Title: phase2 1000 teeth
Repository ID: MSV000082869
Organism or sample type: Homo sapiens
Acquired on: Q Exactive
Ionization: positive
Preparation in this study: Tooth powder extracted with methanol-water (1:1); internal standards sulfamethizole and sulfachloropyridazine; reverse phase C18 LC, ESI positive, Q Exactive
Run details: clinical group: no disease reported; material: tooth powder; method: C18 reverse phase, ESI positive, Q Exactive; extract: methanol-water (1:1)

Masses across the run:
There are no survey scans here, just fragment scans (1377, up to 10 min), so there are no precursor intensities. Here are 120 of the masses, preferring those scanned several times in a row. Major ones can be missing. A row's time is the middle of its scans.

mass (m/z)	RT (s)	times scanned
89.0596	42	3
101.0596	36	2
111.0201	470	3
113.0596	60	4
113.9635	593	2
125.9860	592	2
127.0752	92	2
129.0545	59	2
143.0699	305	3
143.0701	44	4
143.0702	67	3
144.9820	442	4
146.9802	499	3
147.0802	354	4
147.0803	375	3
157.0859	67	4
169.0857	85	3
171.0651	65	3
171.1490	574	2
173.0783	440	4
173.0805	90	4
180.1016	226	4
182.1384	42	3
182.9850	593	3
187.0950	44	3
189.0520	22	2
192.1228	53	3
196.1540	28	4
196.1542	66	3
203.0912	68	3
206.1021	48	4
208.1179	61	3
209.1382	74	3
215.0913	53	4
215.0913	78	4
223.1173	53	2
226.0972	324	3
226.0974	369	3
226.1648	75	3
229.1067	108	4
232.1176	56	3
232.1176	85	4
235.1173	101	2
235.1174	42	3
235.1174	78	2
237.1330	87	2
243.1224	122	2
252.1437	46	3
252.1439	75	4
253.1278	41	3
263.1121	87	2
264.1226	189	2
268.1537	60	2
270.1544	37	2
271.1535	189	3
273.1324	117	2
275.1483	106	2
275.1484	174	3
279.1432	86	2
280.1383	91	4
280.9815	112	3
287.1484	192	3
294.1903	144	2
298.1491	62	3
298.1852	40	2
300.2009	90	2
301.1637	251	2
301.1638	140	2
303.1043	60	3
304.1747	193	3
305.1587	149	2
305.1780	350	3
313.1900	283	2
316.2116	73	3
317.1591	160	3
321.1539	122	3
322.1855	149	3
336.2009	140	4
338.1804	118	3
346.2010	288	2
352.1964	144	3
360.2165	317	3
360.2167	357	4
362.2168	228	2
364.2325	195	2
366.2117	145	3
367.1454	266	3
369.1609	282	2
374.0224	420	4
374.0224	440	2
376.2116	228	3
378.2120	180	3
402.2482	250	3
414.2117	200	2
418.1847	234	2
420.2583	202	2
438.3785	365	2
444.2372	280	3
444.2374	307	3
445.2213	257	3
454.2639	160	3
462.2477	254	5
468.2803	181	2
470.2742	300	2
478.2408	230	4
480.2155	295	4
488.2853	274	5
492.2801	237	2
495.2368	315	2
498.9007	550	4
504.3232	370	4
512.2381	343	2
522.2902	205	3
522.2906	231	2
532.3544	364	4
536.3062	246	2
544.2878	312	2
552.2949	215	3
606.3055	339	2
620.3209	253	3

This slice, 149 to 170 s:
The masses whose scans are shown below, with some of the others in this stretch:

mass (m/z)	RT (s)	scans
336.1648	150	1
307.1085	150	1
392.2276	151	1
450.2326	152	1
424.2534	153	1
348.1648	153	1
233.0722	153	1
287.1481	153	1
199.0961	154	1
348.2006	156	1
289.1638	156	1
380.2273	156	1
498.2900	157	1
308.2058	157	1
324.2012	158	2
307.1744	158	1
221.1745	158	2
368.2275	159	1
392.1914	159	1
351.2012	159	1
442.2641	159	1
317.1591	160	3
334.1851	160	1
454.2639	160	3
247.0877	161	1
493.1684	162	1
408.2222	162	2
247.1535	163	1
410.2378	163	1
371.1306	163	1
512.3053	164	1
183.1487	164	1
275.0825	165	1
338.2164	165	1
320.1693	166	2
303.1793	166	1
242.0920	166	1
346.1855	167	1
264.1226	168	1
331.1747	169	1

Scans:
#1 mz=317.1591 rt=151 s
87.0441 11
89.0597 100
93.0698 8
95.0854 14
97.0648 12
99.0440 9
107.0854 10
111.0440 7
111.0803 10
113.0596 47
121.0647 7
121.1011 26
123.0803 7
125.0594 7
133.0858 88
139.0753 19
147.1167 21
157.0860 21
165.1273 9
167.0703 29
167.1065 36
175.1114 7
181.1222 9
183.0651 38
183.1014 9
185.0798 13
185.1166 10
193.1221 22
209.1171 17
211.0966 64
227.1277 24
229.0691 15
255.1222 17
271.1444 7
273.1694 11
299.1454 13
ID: Tentative composition C15H25O7+. A better scan would help confirm this. Confidence 0.80.
Peaks: m/z 87.0441 C4H7O2+; m/z 89.0597 C4H9O2+; m/z 93.0698 C7H9+; m/z 95.0854 C7H11+; m/z 97.0648 C6H9O+; m/z 99.0440 C5H7O2+; m/z 107.0854 C8H11+; m/z 111.0440 C6H7O2+; m/z 111.0803 C7H11O+; m/z 113.0596 C6H9O2+; m/z 121.0647 C8H9O+; m/z 121.1011 C9H13+; m/z 123.0803 C8H11O+; m/z 125.0594 C7H9O2+; m/z 133.0858 C6H13O3+; m/z 139.0753 C8H11O2+; m/z 147.1167 C11H15+; m/z 157.0860 C8H13O3+; m/z 165.1273 C11H17O+; m/z 167.0703 C9H11O3+; m/z 167.1065 C10H15O2+; m/z 175.1114 C12H15O+; m/z 181.1222 C11H17O2+; m/z 183.0651 C9H11O4+; m/z 183.1014 C10H15O3+; m/z 185.0798 C9H13O4+; m/z 185.1166 C10H17O3+; m/z 193.1221 C12H17O2+; m/z 209.1171 C12H17O3+; m/z 211.0966 C11H15O4+; m/z 227.1277 C12H19O4+ (loss of C3H6O3); m/z 255.1222 C13H19O5+ (loss of C2H6O2); m/z 273.1694 C14H25O5+ (loss of CO2)

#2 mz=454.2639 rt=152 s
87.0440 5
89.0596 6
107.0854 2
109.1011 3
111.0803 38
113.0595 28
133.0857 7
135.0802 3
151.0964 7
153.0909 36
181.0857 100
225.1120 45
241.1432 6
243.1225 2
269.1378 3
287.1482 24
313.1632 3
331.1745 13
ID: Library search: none. No confident formula. Small ions: 151.0964 C6H15O4+, 133.0857 C6H13O3+, 113.0595 C6H9O2+, 111.0803 C7H11O+, 89.0596 C4H9O2+.

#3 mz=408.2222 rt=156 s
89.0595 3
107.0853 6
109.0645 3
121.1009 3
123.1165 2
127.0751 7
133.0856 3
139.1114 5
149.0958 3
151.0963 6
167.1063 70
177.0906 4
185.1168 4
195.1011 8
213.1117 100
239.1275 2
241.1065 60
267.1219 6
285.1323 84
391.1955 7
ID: Likely formula C18H30O9 ([M+NH4]+, ion C18H34NO9+). A better scan would help confirm this. Confidence 0.81.
Peaks: m/z 107.0853 C8H11+; m/z 127.0751 C7H11O2+; m/z 139.1114 C9H15O+; m/z 151.0963 C6H15O4+; m/z 167.1063 C10H15O2+; m/z 177.0906 C11H13O2+; m/z 185.1168 C10H17O3+; m/z 195.1011 C11H15O3+; m/z 213.1117 C11H17O4+; m/z 391.1955 C18H31O9+ (loss of NH3)

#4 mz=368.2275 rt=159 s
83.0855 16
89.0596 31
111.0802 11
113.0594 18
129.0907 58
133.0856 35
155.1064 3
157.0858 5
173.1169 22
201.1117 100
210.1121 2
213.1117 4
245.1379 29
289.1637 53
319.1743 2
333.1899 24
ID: Likely formula C16H30O8 ([M+NH4]+, ion C16H34NO8+). Confidence 0.93.
Structure candidates for C16H30O8 [M+NH4]+, most likely first: 0.48 O=C(O)CCCCCCC(=O)OCCOCCOCCOCCO; 0.05 O=C(CCCCCCC(=O)OCCOCCO)OCCOCCO (in silico); 0.47 not listed
Peaks: m/z 83.0855 C6H11+; m/z 89.0596 C4H9O2+; m/z 111.0802 C7H11O+; m/z 113.0594 C6H9O2+; m/z 129.0907 C7H13O2+; m/z 133.0856 C6H13O3+; m/z 157.0858 C8H13O3+; m/z 173.1169 C9H17O3+; m/z 201.1117 C10H17O4+; m/z 289.1637 C14H25O6+; m/z 333.1899 C16H29O7+ (loss of H2O + NH3)

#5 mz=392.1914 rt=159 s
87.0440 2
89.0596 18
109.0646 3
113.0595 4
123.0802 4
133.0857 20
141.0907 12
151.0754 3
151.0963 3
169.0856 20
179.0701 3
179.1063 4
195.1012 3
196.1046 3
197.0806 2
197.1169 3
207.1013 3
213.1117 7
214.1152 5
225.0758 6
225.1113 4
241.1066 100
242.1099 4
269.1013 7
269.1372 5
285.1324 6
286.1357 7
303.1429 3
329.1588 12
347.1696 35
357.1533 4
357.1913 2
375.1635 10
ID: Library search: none. Candidate ion formulas, none certain: C17H30NO9+, score 0.84. If right, neutral C17H26O9, [M+NH4]+. Under C17H30NO9+: assigned ions: 375.1635 C17H27O9+, 357.1533 C17H25O8+, 347.1696 C16H27O8+, 329.1588 C16H25O7+, 285.1324 C14H21O6+, 269.1372 C14H21O5+, 241.1066 C12H17O5+, 225.1113 C12H17O4+, 213.1117 C11H17O4+, 169.0856 C9H13O3+, 141.0907 C8H13O2+, 133.0857 C6H13O3+, 123.0802 C8H11O+, 89.0596 C4H9O2+. Mass differences fit CH3NO to 347.1696.

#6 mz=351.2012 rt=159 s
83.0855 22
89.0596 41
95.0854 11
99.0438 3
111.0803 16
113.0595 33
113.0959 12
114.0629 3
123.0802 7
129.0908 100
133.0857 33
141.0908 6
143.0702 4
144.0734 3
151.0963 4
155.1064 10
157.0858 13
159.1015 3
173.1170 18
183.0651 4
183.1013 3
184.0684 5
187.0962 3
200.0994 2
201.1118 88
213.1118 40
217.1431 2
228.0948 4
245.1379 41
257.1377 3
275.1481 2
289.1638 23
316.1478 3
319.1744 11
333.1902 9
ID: Elutes with scan 4, and together they fit one molecule, C16H30O8, as [M+NH4]+ there and [M+H]+ here. That would make the ion C16H31O8+.
Structure candidates for C16H30O8 [M+H]+, most likely first: 0.31 O=C(O)CCCCCCC(=O)OCCOCCOCCOCCO; 0.69 not listed
Peaks: m/z 83.0855 C6H11+; m/z 89.0596 C4H9O2+; m/z 95.0854 C7H11+; m/z 111.0803 C7H11O+; m/z 113.0595 C6H9O2+; m/z 113.0959 C7H13O+; m/z 123.0802 C8H11O+; m/z 129.0908 C7H13O2+; m/z 133.0857 C6H13O3+; m/z 141.0908 C8H13O2+; m/z 151.0963 C6H15O4+; m/z 155.1064 C9H15O2+; m/z 157.0858 C8H13O3+; m/z 173.1170 C9H17O3+; m/z 201.1118 C10H17O4+; m/z 245.1379 C12H21O5+; m/z 289.1638 C14H25O6+ (loss of C2H6O2); m/z 319.1744 C15H27O7+ (loss of CH4O); m/z 333.1902 C16H29O7+ (loss of H2O)

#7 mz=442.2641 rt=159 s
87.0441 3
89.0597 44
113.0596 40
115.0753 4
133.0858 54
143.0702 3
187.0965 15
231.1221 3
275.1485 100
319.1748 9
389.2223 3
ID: Tentative composition C19H40NO10+. A better scan would help confirm this. Confidence 0.76.
Peaks: m/z 89.0597 C4H9O2+; m/z 113.0596 C6H9O2+; m/z 115.0753 C6H11O2+; m/z 133.0858 C6H13O3+; m/z 187.0965 C9H15O4+

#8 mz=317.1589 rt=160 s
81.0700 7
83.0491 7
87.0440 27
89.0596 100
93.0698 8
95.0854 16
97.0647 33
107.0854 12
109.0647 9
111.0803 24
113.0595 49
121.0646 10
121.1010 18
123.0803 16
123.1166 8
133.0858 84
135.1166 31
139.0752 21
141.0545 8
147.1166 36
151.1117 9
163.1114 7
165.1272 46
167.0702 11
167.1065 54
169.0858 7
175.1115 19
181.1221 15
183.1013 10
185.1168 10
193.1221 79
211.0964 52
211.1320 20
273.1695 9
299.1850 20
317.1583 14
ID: Tentative composition C15H25O7+. A better scan would help confirm this. Confidence 0.90.
Peaks: m/z 81.0700 C6H9+; m/z 83.0491 C5H7O+; m/z 87.0440 C4H7O2+; m/z 89.0596 C4H9O2+; m/z 93.0698 C7H9+; m/z 95.0854 C7H11+; m/z 97.0647 C6H9O+; m/z 107.0854 C8H11+; m/z 109.0647 C7H9O+; m/z 111.0803 C7H11O+; m/z 113.0595 C6H9O2+; m/z 121.0646 C8H9O+; m/z 121.1010 C9H13+; m/z 123.0803 C8H11O+; m/z 123.1166 C9H15+; m/z 133.0858 C6H13O3+; m/z 135.1166 C10H15+; m/z 139.0752 C8H11O2+; m/z 141.0545 C7H9O3+; m/z 147.1166 C11H15+; m/z 151.1117 C10H15O+; m/z 163.1114 C11H15O+; m/z 165.1272 C11H17O+; m/z 167.0702 C9H11O3+; m/z 167.1065 C10H15O2+; m/z 169.0858 C9H13O3+; m/z 175.1115 C12H15O+; m/z 181.1221 C11H17O2+; m/z 183.1013 C10H15O3+; m/z 185.1168 C10H17O3+; m/z 193.1221 C12H17O2+; m/z 211.0964 C11H15O4+; m/z 211.1320 C12H19O3+; m/z 273.1695 C14H25O5+ (loss of CO2); m/z 317.1583 C15H25O7+ precursor

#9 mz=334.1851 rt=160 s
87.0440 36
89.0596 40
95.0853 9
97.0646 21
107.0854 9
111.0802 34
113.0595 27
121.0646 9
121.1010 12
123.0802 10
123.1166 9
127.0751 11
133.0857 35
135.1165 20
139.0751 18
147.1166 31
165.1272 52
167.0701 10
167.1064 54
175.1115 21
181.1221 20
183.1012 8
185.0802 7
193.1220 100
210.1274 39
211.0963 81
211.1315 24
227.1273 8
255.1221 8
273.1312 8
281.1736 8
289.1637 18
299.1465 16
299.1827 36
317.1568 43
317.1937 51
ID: Tentative composition C15H28NO7+. Confidence 0.70.
Peaks: m/z 87.0440 C4H7O2+; m/z 89.0596 C4H9O2+; m/z 95.0853 C7H11+; m/z 97.0646 C6H9O+; m/z 107.0854 C8H11+; m/z 111.0802 C7H11O+; m/z 113.0595 C6H9O2+; m/z 121.0646 C8H9O+; m/z 121.1010 C9H13+; m/z 123.0802 C8H11O+; m/z 123.1166 C9H15+; m/z 127.0751 C7H11O2+; m/z 133.0857 C6H13O3+; m/z 135.1165 C10H15+; m/z 139.0751 C8H11O2+; m/z 147.1166 C11H15+; m/z 165.1272 C11H17O+; m/z 167.0701 C9H11O3+; m/z 167.1064 C10H15O2+; m/z 175.1115 C12H15O+; m/z 181.1221 C11H17O2+; m/z 183.1012 C10H15O3+; m/z 185.0802 C9H13O4+; m/z 193.1220 C12H17O2+; m/z 227.1273 C12H19O4+; m/z 255.1221 C13H19O5+; m/z 289.1637 C14H25O6+ (loss of CH3NO)

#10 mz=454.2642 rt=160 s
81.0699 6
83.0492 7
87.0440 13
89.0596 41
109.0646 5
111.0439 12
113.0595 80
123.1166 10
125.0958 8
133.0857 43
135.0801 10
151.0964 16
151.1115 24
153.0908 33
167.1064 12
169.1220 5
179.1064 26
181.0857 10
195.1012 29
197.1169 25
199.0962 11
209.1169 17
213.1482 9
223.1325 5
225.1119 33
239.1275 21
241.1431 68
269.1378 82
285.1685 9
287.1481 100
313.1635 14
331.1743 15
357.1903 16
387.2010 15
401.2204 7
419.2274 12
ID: Likely formula C20H36O10 ([M+NH4]+, ion C20H40NO10+). A better scan would help confirm this. Confidence 0.82.
Peaks: m/z 81.0699 C6H9+; m/z 83.0492 C5H7O+; m/z 87.0440 C4H7O2+; m/z 89.0596 C4H9O2+; m/z 109.0646 C7H9O+; m/z 111.0439 C6H7O2+; m/z 113.0595 C6H9O2+; m/z 123.1166 C9H15+; m/z 125.0958 C8H13O+; m/z 133.0857 C6H13O3+; m/z 135.0801 C9H11O+; m/z 151.0964 C6H15O4+; m/z 151.1115 C10H15O+; m/z 153.0908 C9H13O2+; m/z 167.1064 C10H15O2+; m/z 169.1220 C10H17O2+; m/z 179.1064 C11H15O2+; m/z 181.0857 C10H13O3+; m/z 195.1012 C11H15O3+; m/z 197.1169 C11H17O3+; m/z 199.0962 C10H15O4+; m/z 209.1169 C12H17O3+; m/z 213.1482 C12H21O3+; m/z 223.1325 C13H19O3+; m/z 225.1119 C12H17O4+; m/z 239.1275 C13H19O4+; m/z 241.1431 C13H21O4+; m/z 357.1903 C18H29O7+; m/z 387.2010 C19H31O8+; m/z 419.2274 C20H35O9+ (loss of H2O + NH3)

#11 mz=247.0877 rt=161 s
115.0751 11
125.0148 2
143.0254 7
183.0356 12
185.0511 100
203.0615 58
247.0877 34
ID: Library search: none. Candidate ion formulas, none certain: C14H16O2P+, score 0.87.

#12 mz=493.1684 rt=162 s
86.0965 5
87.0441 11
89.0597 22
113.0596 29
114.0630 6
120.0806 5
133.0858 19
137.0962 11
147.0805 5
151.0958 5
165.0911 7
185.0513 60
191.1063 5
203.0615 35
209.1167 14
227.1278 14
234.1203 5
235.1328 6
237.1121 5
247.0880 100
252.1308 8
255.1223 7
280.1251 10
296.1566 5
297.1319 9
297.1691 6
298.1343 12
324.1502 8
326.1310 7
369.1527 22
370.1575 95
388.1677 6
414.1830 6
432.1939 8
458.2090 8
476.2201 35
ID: Possibly a dimer of the ion at 247.0880. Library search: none. No confident formula. Small ions: 165.0911 C10H13O2+, 137.0962 C9H13O+, 133.0858 C6H13O3+, 120.0806 C8H10N+, 113.0596 C6H9O2+, 89.0597 C4H9O2+, 87.0441 C4H7O2+. Often a marker: 133.0858 (polyethylene glycol unit), 89.0597 (polyethylene glycol unit); isomers are possible.

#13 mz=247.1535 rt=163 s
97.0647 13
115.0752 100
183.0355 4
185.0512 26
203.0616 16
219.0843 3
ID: Tentative composition C12H23O5+. Confidence 0.79.
Peaks: m/z 97.0647 C6H9O+; m/z 115.0752 C6H11O2+

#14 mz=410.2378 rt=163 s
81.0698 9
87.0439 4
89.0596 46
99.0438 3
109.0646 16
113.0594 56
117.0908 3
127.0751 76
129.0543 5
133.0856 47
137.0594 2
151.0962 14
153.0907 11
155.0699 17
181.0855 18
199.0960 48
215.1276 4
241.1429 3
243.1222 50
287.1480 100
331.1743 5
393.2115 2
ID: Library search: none. Candidate ion formulas, none certain: C18H36NO9+, score 0.65. If right, neutral C18H32O9, [M+NH4]+. Under C18H36NO9+: assigned product ions: 331.1743 C16H27O7+, 215.1276 C11H19O4+, 199.0960 C10H15O4+, 181.0855 C10H13O3+, 155.0699 C8H11O3+, 153.0907 C9H13O2+, 151.0962 C6H15O4+, 133.0856 C6H13O3+, 129.0543 C6H9O3+, 127.0751 C7H11O2+, 113.0594 C6H9O2+, 109.0646 C7H9O+, 89.0596 C4H9O2+, 87.0439 C4H7O2+, 81.0698 C6H9+.

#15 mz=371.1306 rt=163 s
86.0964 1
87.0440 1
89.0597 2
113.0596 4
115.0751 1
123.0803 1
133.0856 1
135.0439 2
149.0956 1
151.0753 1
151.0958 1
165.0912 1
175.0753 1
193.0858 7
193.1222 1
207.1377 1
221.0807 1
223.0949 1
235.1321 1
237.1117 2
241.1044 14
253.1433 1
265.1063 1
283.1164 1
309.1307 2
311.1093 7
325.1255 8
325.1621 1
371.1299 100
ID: Tentative composition C15H24NaO9+. Confidence 0.79.
Peaks: m/z 87.0440 C4H7O2+; m/z 89.0597 C4H9O2+; m/z 113.0596 C6H9O2+; m/z 115.0751 C6H11O2+; m/z 133.0856 C6H13O3+; m/z 135.0439 C8H7O2+; m/z 151.0753 C9H11O2+; m/z 165.0912 C10H13O2+; m/z 175.0753 C11H11O2+; m/z 193.0858 C11H13O3+; m/z 207.1377 C13H19O2+; m/z 235.1321 C14H19O3+; m/z 237.1117 C13H17O4+; m/z 241.1044 C10H18NaO5+; m/z 253.1433 C14H21O4+; m/z 265.1063 C14H17O5+; m/z 283.1164 C14H19O6+; m/z 309.1307 C14H22NaO6+ (loss of CH2O3); m/z 311.1093 C13H20NaO7+ (loss of C2H4O2); m/z 325.1255 C14H22NaO7+ (loss of CH2O2); m/z 371.1299 C15H24NaO9+ precursor

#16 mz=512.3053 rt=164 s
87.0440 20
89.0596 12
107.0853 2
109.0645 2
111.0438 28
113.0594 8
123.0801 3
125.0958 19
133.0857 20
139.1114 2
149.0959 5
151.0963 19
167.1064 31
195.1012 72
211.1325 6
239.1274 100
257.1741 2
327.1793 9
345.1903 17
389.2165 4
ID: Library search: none. No confident formula. Small ions: 151.0963 C6H15O4+, 149.0959 C10H13O+, 133.0857 C6H13O3+, 125.0958 C8H13O+, 113.0594 C6H9O2+, 111.0438 C6H7O2+, 89.0596 C4H9O2+, 87.0440 C4H7O2+. Often a marker: 133.0857 (polyethylene glycol unit); isomers are possible.

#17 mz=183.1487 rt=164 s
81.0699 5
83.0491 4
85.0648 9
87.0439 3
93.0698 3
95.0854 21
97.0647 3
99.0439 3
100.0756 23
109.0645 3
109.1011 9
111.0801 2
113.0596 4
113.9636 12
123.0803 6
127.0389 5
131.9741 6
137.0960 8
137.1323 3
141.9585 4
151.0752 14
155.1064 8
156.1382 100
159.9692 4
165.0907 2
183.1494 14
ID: Likely formula C10H18N2O ([M+H]+, ion C10H19N2O+). Confidence 0.86.
Peaks: m/z 81.0699 C6H9+; m/z 85.0648 C5H9O+ (loss of C5H10N2); m/z 95.0854 C7H11+ (loss of C3H8N2O); m/z 100.0756 C5H10NO+ (loss of C5H9N); m/z 109.1011 C8H13+ (loss of C2H6N2O); m/z 123.0803 C8H11O+ (loss of C2H8N2); m/z 137.0960 C9H13O+ (loss of CH6N2); m/z 156.1382 C9H18NO+ (loss of HCN); m/z 183.1494 C10H19N2O+ precursor

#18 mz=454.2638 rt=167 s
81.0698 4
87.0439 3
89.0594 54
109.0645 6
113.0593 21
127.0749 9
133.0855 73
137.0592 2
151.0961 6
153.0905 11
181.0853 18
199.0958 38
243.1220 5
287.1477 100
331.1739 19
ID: Likely formula C20H36O10 ([M+NH4]+, ion C20H40NO10+). Confidence 0.97.
Peaks: m/z 89.0594 C4H9O2+; m/z 109.0645 C7H9O+; m/z 113.0593 C6H9O2+; m/z 127.0749 C7H11O2+; m/z 133.0855 C6H13O3+; m/z 151.0961 C6H15O4+; m/z 153.0905 C9H13O2+; m/z 181.0853 C10H13O3+; m/z 199.0958 C10H15O4+; m/z 243.1220 C12H19O5+

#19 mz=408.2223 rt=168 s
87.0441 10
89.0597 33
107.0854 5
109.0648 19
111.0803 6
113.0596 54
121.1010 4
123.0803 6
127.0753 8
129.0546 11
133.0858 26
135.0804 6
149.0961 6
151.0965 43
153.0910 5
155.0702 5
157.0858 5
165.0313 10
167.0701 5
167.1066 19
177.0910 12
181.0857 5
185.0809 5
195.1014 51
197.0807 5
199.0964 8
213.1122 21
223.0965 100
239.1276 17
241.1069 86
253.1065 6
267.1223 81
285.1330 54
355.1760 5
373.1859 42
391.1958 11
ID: Tentative composition C18H34NO9+. The call may need more than this one scan. Confidence 0.62.
Peaks: m/z 87.0441 C4H7O2+; m/z 89.0597 C4H9O2+; m/z 107.0854 C8H11+; m/z 109.0648 C7H9O+; m/z 111.0803 C7H11O+; m/z 113.0596 C6H9O2+; m/z 121.1010 C9H13+; m/z 123.0803 C8H11O+; m/z 127.0753 C7H11O2+; m/z 129.0546 C6H9O3+; m/z 133.0858 C6H13O3+; m/z 135.0804 C9H11O+; m/z 149.0961 C10H13O+; m/z 151.0965 C6H15O4+; m/z 153.0910 C9H13O2+; m/z 155.0702 C8H11O3+; m/z 157.0858 C8H13O3+; m/z 167.0701 C9H11O3+; m/z 167.1066 C10H15O2+; m/z 177.0910 C11H13O2+; m/z 181.0857 C10H13O3+; m/z 185.0809 C9H13O4+; m/z 195.1014 C11H15O3+; m/z 197.0807 C10H13O4+; m/z 199.0964 C10H15O4+; m/z 213.1122 C11H17O4+; m/z 223.0965 C12H15O4+; m/z 355.1760 C18H27O7+ (loss of 2 H2O + NH3); m/z 373.1859 C18H29O8+ (loss of H2O + NH3); m/z 391.1958 C18H31O9+ (loss of NH3)

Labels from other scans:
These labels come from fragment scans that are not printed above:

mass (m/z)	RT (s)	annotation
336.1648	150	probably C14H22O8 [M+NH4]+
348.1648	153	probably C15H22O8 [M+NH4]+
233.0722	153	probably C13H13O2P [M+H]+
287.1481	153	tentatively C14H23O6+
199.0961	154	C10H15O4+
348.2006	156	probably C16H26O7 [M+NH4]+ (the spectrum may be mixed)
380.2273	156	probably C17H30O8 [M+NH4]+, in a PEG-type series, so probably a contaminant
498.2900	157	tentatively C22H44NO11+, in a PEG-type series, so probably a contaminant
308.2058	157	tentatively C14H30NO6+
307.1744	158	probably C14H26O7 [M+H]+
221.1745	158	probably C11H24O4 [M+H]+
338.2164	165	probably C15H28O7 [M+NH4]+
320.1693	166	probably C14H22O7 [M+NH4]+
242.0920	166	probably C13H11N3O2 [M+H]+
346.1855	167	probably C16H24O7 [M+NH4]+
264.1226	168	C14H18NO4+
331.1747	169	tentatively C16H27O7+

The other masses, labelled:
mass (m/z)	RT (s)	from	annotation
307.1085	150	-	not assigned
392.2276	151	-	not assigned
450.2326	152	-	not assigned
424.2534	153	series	probably an ethoxylated polymer, in a series 44.026 Da apart in neutral mass
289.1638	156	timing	probably [M+H-H2O]+ of the molecule that gives 307.1744 (C14H26O7)
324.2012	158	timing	probably [M+NH4]+ of the molecule that gives 307.1744 (C14H26O7)
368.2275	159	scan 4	probably C16H30O8 [M+NH4]+
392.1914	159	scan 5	not assigned
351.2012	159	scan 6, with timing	probably [M+H]+ of the molecule that gives 368.2275 (C16H30O8)
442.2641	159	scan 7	tentatively C19H40NO10+
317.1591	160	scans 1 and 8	tentatively C15H25O7+
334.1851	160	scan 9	tentatively C15H28NO7+
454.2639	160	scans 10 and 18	probably C20H36O10 [M+NH4]+, in a PEG-type series, so probably a contaminant
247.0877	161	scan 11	not assigned
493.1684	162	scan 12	not assigned
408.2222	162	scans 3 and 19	probably C18H30O9 [M+NH4]+
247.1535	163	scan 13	tentatively C12H23O5+
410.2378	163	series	probably an ethoxylated polymer, in a series 44.026 Da apart in neutral mass
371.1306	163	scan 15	tentatively C15H24NaO9+
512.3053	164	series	probably an ethoxylated polymer, in a series 44.026 Da apart in neutral mass
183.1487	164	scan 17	probably C10H18N2O [M+H]+
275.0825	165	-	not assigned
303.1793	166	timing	probably [M+H-H2O]+ of the molecule that gives 338.2164 (C15H28O7)

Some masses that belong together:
- At 158 s, 3 masses probably come from one molecule, C14H26O7: 307.1744 [M+H]+, 324.2012 [M+NH4]+ and 289.1638 [M+H-H2O]+.
- At 159 s, 2 masses probably come from one molecule, C16H30O8: 368.2275 [M+NH4]+ and 351.2012 [M+H]+.
- At 165 s, 2 masses probably come from one molecule, C15H28O7: 338.2164 [M+NH4]+ and 303.1793 [M+H-H2O]+.